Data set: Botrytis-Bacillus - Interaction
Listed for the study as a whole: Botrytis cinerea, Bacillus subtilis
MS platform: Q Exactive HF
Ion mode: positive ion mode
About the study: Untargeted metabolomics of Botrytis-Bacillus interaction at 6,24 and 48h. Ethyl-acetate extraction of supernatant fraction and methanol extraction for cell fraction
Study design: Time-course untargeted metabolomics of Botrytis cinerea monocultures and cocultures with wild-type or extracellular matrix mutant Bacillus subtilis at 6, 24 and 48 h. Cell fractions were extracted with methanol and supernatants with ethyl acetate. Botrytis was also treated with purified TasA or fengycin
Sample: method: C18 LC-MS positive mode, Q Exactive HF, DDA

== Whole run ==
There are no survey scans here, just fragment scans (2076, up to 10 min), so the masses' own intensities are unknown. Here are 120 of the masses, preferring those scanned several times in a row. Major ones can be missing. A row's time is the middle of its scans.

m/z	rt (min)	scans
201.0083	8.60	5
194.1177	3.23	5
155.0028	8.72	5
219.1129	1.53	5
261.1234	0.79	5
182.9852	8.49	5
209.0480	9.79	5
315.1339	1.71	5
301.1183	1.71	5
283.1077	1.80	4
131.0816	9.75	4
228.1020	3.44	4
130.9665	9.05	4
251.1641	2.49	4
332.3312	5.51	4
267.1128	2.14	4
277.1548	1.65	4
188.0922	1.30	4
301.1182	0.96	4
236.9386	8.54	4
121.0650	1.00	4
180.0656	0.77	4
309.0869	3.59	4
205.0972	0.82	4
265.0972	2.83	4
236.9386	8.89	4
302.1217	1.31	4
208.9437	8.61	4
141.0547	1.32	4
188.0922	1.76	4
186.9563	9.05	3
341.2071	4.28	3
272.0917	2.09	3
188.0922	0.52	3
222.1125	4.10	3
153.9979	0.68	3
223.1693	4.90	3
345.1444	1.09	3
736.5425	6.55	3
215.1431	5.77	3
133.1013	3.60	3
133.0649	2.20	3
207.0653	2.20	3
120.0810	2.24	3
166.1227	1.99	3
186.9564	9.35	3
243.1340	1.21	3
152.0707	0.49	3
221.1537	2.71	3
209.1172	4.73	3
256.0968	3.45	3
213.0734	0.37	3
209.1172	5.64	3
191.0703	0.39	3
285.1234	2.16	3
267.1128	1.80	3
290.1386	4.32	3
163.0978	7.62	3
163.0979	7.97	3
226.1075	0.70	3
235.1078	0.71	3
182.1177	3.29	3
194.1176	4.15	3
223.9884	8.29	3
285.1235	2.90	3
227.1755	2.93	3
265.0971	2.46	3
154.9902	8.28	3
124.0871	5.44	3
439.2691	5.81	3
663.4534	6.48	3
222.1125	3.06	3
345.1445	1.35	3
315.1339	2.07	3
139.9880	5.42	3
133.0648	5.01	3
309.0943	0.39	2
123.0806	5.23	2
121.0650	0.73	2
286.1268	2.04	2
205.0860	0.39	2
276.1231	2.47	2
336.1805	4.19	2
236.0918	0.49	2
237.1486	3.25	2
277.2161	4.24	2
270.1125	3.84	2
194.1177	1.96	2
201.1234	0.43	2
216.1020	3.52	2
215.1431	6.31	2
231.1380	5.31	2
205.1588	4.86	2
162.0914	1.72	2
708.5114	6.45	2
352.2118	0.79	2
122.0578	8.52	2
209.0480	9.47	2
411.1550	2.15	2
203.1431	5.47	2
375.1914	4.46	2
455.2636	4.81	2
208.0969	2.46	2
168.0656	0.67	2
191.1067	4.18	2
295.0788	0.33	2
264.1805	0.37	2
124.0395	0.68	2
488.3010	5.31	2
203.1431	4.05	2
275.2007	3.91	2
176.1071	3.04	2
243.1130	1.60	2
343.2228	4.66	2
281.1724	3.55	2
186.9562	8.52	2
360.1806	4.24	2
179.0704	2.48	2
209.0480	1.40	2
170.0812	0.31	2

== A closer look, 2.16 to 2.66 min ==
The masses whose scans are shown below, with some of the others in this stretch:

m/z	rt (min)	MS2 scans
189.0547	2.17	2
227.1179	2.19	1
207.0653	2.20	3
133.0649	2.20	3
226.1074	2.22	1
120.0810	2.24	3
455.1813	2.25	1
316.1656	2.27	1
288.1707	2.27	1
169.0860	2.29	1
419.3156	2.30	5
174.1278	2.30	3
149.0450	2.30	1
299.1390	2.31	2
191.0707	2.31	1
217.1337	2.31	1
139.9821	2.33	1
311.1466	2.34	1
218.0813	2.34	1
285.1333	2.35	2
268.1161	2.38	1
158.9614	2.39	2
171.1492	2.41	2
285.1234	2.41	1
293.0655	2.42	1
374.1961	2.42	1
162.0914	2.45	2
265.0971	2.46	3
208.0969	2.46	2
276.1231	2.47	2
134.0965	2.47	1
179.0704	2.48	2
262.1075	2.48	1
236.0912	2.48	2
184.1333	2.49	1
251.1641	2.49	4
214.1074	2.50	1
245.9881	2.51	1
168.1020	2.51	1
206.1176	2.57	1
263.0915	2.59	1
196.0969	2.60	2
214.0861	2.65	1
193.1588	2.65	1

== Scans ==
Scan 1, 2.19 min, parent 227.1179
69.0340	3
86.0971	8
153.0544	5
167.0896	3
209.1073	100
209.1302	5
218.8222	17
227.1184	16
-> The ion is C14H15N2O+.
Peak assignments:
- 209.1073 = C14H13N2+
- 227.1184 = C14H15N2O+ precursor

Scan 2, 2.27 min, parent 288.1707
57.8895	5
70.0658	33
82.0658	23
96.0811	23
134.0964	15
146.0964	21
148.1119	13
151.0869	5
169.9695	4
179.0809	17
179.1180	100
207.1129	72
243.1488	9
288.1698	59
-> The ion is C16H22N3O2+.
Peak assignments:
- 70.0658 = C4H8N+
- 82.0658 = C5H8N+
- 96.0811 = C6H10N+
- 134.0964 = C9H12N+
- 146.0964 = C10H12N+
- 148.1119 = C10H14N+
- 151.0869 = C8H11N2O+
- 179.1180 = C10H15N2O+
- 207.1129 = C11H15N2O2+
- 243.1488 = C15H19N2O+
- 288.1698 = C16H22N3O2+ precursor

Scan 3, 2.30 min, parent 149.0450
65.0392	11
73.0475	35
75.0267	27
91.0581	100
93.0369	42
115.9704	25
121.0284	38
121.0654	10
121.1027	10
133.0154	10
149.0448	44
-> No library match. No confident formula.

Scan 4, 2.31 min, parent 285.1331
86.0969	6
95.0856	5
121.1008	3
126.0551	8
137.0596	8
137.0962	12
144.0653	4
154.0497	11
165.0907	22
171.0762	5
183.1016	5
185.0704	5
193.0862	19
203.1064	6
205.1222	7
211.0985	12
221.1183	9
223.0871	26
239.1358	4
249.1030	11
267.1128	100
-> The ion is C14H21O6+. A better scan would help confirm this. Much of the strong signal is not assigned to this ion.

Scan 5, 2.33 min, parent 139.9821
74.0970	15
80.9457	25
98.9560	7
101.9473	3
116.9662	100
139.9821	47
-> Reads as inorganic or metal-containing ion.

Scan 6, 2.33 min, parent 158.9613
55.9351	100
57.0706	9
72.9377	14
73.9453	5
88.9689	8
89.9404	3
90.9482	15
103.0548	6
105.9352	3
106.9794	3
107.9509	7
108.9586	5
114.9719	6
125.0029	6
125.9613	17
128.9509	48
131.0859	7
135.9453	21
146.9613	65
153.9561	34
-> Reads as salt cluster ion.

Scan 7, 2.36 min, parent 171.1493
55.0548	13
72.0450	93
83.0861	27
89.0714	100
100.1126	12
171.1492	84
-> Likely formula C9H18N2O ([M+H]+, ion C9H19N2O+).
Peak assignments:
- 55.0548 = C4H7+
- 72.0450 = C3H6NO+
- 83.0861 = C6H11+
- 89.0714 = C3H9N2O+
- 100.1126 = C6H14N+
- 171.1492 = C9H19N2O+ precursor
Candidates for C9H18N2O [M+H]+, with the chance of each:
- 3-Cyclohexyl-1,1-dimethylurea, CN(C)C(=O)NC1CCCCC1, p=0.28
- none of these, p=0.72

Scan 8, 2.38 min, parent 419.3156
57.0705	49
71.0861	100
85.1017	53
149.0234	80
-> Likely formula C26H42O4 ([M+H]+, ion C26H43O4+). Likely class: Benzene and substituted derivatives.
Peak assignments:
- 57.0705 = C4H9+
- 71.0861 = C5H11+
- 85.1017 = C6H13+
- 149.0234 = C8H5O3+

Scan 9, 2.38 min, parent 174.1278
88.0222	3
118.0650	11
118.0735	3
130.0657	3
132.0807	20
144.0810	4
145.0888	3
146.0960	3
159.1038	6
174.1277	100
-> Likely 2,2,4-Trimethyl-1,2-dihydroquinoline, CC1=CC(C)(C)Nc2ccccc21 (C12H15N, [M+H]+). Likely class: Quinolines and derivatives.
Peak assignments:
- 118.0650 = C8H8N+
- 130.0657 = C9H8N+
- 132.0807 = C9H10N+
- 144.0810 = C10H10N+
- 145.0888 = C10H11N+•
- 146.0960 = C10H12N+
- 159.1038 = C11H13N+•
- 174.1277 = C12H16N+ precursor
Candidates for C12H15N [M+H]+, with the chance of each:
- 2,2,4-Trimethyl-1,2-dihydroquinoline, CC1=CC(C)(C)Nc2ccccc21, p=0.85
- none of these, p=0.15

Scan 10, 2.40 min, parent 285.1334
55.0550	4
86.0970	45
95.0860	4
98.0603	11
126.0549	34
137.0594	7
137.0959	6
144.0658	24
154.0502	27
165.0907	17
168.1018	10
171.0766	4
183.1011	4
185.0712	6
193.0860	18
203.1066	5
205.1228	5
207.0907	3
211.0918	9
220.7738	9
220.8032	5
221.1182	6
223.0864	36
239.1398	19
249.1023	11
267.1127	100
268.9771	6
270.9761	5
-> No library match. No confident formula. By mass alone: 126.0549 C6H8NO2+, 98.0603 C5H8NO+, 86.0970 C5H12N+.

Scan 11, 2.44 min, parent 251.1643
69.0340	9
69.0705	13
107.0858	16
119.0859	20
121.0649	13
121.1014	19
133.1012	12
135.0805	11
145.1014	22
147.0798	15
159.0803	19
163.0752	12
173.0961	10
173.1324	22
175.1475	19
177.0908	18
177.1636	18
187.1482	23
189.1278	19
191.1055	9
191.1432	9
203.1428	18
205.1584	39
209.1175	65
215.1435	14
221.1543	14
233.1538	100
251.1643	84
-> Likely formula C15H22O3 ([M+H]+, ion C15H23O3+).
Peak assignments:
- 69.0340 = C4H5O+
- 69.0705 = C5H9+
- 107.0858 = C8H11+
- 119.0859 = C9H11+
- 121.0649 = C8H9O+
- 121.1014 = C9H13+
- 133.1012 = C10H13+
- 135.0805 = C9H11O+
- 145.1014 = C11H13+
- 147.0798 = C10H11O+
- 163.0752 = C10H11O2+
- 173.0961 = C12H13O+
- 173.1324 = C13H17+
- 177.0908 = C11H13O2+
- 177.1636 = C13H21+
- 187.1482 = C14H19+
- 189.1278 = C13H17O+
- 191.1432 = C13H19O+
- 203.1428 = C14H19O+
- 205.1584 = C14H21O+
- 209.1175 = C12H17O3+
- 215.1435 = C15H19O+
- 221.1543 = C14H21O2+
- 233.1538 = C15H21O2+
- 251.1643 = C15H23O3+ precursor
Candidates for C15H22O3 [M+H]+, with the chance of each:
- Warburganal, CC1(C)CCCC2(C)C1CC=C(C=O)C2(O)C=O, p=0.26
- CC1(C)CCCC2(C)C3=C(COC3O)C(=O)CC12, p=0.05
- Drechslerine F, CC(C)C1CCC2(C)C3COC(=O)C3C1C21CO1, p=0.04
- none of these, p=0.65

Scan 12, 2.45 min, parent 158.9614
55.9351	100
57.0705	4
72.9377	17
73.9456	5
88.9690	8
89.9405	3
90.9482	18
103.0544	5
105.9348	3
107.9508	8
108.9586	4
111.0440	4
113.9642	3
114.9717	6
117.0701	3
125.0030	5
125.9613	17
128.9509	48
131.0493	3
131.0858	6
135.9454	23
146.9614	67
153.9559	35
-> Reads as salt cluster ion.

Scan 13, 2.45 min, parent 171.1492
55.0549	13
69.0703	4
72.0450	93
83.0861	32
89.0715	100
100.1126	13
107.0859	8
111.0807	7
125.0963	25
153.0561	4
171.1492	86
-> Tentatively 3-Cyclohexyl-1,1-dimethylurea, CN(C)C(=O)NC1CCCCC1 or a related isomer (C9H18N2O, [M+H]+).
Peak assignments:
- 55.0549 = C4H7+
- 72.0450 = C3H6NO+
- 83.0861 = C6H11+
- 89.0715 = C3H9N2O+
- 100.1126 = C6H14N+
- 107.0859 = C8H11+
- 111.0807 = C7H11O+
- 125.0963 = C8H13O+
- 171.1492 = C9H19N2O+ precursor
Candidates for C9H18N2O [M+H]+, with the chance of each:
- 3-Cyclohexyl-1,1-dimethylurea, CN(C)C(=O)NC1CCCCC1, p=0.32
- none of these, p=0.68

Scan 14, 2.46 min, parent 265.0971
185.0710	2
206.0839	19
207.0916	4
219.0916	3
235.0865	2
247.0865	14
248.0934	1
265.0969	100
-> Likely Perlolyrine, OCc1ccc(-c2nccc3c2[nH]c2ccccc23)o1 (C16H12N2O2, [M+H]+).
Peak assignments:
- 185.0710 = C11H9N2O+
- 206.0839 = C14H10N2+•
- 207.0916 = C14H11N2+
- 219.0916 = C15H11N2+
- 235.0865 = C15H11N2O+
- 247.0865 = C16H11N2O+
- 265.0969 = C16H13N2O2+ precursor
Candidates for C16H12N2O2 [M+H]+, with the chance of each:
- Perlolyrine, OCc1ccc(-c2nccc3c2[nH]c2ccccc23)o1, p=0.74
- none of these, p=0.26

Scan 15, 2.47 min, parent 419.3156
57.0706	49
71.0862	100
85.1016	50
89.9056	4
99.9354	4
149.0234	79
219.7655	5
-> Likely formula C26H42O4 ([M+H]+, ion C26H43O4+). Likely class: Benzene and substituted derivatives.
Peak assignments:
- 57.0706 = C4H9+
- 71.0862 = C5H11+
- 85.1016 = C6H13+
- 149.0234 = C8H5O3+

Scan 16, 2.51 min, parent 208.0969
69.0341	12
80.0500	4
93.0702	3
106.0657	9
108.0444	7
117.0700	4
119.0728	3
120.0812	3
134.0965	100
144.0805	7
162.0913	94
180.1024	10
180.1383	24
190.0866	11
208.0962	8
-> The ion is C11H14NO3+.
Peak assignments:
- 69.0341 = C4H5O+
- 106.0657 = C7H8N+
- 108.0444 = C6H6NO+
- 117.0700 = C9H9+
- 134.0965 = C9H12N+
- 144.0805 = C10H10N+
- 162.0913 = C10H12NO+
- 180.1024 = C10H14NO2+
- 190.0866 = C11H12NO2+
- 208.0962 = C11H14NO3+ precursor
Candidates for C11H13NO3 [M+H]+, with the chance of each:
- CC(C)C1C(=O)OCc2ccc(C=O)n21, p=0.15
- none of these, p=0.85

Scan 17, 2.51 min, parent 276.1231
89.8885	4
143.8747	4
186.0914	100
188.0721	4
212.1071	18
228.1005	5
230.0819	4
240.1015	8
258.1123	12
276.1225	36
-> The ion is C15H18NO4+.
Peak assignments:
- 186.0914 = C12H12NO+
- 212.1071 = C14H14NO+
- 230.0819 = C13H12NO3+
- 240.1015 = C15H14NO2+
- 258.1123 = C15H16NO3+
- 276.1225 = C15H18NO4+ precursor

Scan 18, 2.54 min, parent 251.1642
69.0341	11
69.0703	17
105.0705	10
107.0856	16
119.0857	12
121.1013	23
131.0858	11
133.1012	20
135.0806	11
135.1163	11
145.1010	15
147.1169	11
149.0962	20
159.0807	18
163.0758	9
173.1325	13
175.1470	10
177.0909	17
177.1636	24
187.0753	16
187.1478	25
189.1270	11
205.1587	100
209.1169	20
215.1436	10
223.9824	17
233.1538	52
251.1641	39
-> Likely formula C15H22O3 ([M+H]+, ion C15H23O3+).
Peak assignments:
- 69.0341 = C4H5O+
- 69.0703 = C5H9+
- 105.0705 = C8H9+
- 107.0856 = C8H11+
- 119.0857 = C9H11+
- 121.1013 = C9H13+
- 131.0858 = C10H11+
- 133.1012 = C10H13+
- 135.0806 = C9H11O+
- 135.1163 = C10H15+
- 145.1010 = C11H13+
- 147.1169 = C11H15+
- 149.0962 = C10H13O+
- 163.0758 = C10H11O2+
- 173.1325 = C13H17+
- 177.0909 = C11H13O2+
- 177.1636 = C13H21+
- 187.1478 = C14H19+
- 189.1270 = C13H17O+
- 205.1587 = C14H21O+
- 209.1169 = C12H17O3+
- 215.1436 = C15H19O+
- 233.1538 = C15H21O2+
- 251.1641 = C15H23O3+ precursor
Candidates for C15H22O3 [M+H]+, with the chance of each:
- Warburganal, CC1(C)CCCC2(C)C1CC=C(C=O)C2(O)C=O, p=0.40
- CC1CC(=O)C2C(C)(C)CCCC23C(=O)OCC13, p=0.06
- CC1=CC(=O)C2C(C)(C)CCCC2(C=O)C1CO, p=0.06
- none of these, p=0.48

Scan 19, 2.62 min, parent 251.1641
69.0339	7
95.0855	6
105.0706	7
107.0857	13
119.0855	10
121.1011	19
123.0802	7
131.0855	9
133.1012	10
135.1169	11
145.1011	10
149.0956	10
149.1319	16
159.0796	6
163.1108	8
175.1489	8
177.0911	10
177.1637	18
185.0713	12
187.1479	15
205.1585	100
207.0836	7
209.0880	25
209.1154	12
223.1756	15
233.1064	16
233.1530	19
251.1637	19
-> Likely formula C15H22O3 ([M+H]+, ion C15H23O3+).
Peak assignments:
- 69.0339 = C4H5O+
- 95.0855 = C7H11+
- 105.0706 = C8H9+
- 107.0857 = C8H11+
- 119.0855 = C9H11+
- 121.1011 = C9H13+
- 123.0802 = C8H11O+
- 131.0855 = C10H11+
- 133.1012 = C10H13+
- 135.1169 = C10H15+
- 145.1011 = C11H13+
- 149.0956 = C10H13O+
- 149.1319 = C11H17+
- 175.1489 = C13H19+
- 177.0911 = C11H13O2+
- 177.1637 = C13H21+
- 187.1479 = C14H19+
- 205.1585 = C14H21O+
- 251.1637 = C15H23O3+ precursor

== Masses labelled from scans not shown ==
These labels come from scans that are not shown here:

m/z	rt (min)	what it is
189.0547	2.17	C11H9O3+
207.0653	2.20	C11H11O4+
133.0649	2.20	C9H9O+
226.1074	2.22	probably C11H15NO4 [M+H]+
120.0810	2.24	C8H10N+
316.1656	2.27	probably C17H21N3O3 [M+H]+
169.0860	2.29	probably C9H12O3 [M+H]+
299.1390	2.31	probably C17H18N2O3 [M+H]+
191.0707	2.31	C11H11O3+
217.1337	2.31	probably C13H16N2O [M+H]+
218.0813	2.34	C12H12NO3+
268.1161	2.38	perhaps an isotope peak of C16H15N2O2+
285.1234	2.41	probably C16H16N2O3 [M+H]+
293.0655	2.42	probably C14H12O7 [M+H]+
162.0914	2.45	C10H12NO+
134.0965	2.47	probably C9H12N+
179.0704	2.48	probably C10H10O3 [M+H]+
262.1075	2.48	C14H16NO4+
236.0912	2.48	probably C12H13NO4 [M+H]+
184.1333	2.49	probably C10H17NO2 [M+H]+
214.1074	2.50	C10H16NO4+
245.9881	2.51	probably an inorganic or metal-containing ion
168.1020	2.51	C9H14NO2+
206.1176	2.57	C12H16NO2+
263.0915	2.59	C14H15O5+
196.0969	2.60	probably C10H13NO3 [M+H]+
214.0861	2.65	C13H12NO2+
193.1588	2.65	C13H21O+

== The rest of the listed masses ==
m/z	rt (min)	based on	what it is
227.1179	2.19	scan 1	C14H15N2O+
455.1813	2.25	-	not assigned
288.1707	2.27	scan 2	C16H22N3O2+
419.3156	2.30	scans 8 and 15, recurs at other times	probably C26H42O4 [M+H]+ (perhaps background, or a peak's tail)
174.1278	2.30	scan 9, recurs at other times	likely 2,2,4-Trimethyl-1,2-dihydroquinoline, C12H15N [M+H]+, usually a lab contaminant (perhaps background, or a peak's tail)
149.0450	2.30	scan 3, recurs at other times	not assigned (perhaps background, or a peak's tail)
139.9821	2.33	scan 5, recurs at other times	probably an inorganic or metal-containing ion (perhaps background, or a peak's tail)
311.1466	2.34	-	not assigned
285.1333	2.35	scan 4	probably C14H21O6+ (the spectrum may be mixed)
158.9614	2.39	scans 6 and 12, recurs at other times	probably a salt cluster ion (perhaps background, or a peak's tail)
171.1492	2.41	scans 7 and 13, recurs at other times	tentatively 3-Cyclohexyl-1,1-dimethylurea or an isomer, C9H18N2O [M+H]+ (perhaps background, or a peak's tail)
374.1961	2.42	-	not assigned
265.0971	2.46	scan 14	likely Perlolyrine, C16H12N2O2 [M+H]+
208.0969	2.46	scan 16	C11H14NO3+
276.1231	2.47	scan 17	C15H18NO4+
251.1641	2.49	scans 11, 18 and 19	probably C15H22O3 [M+H]+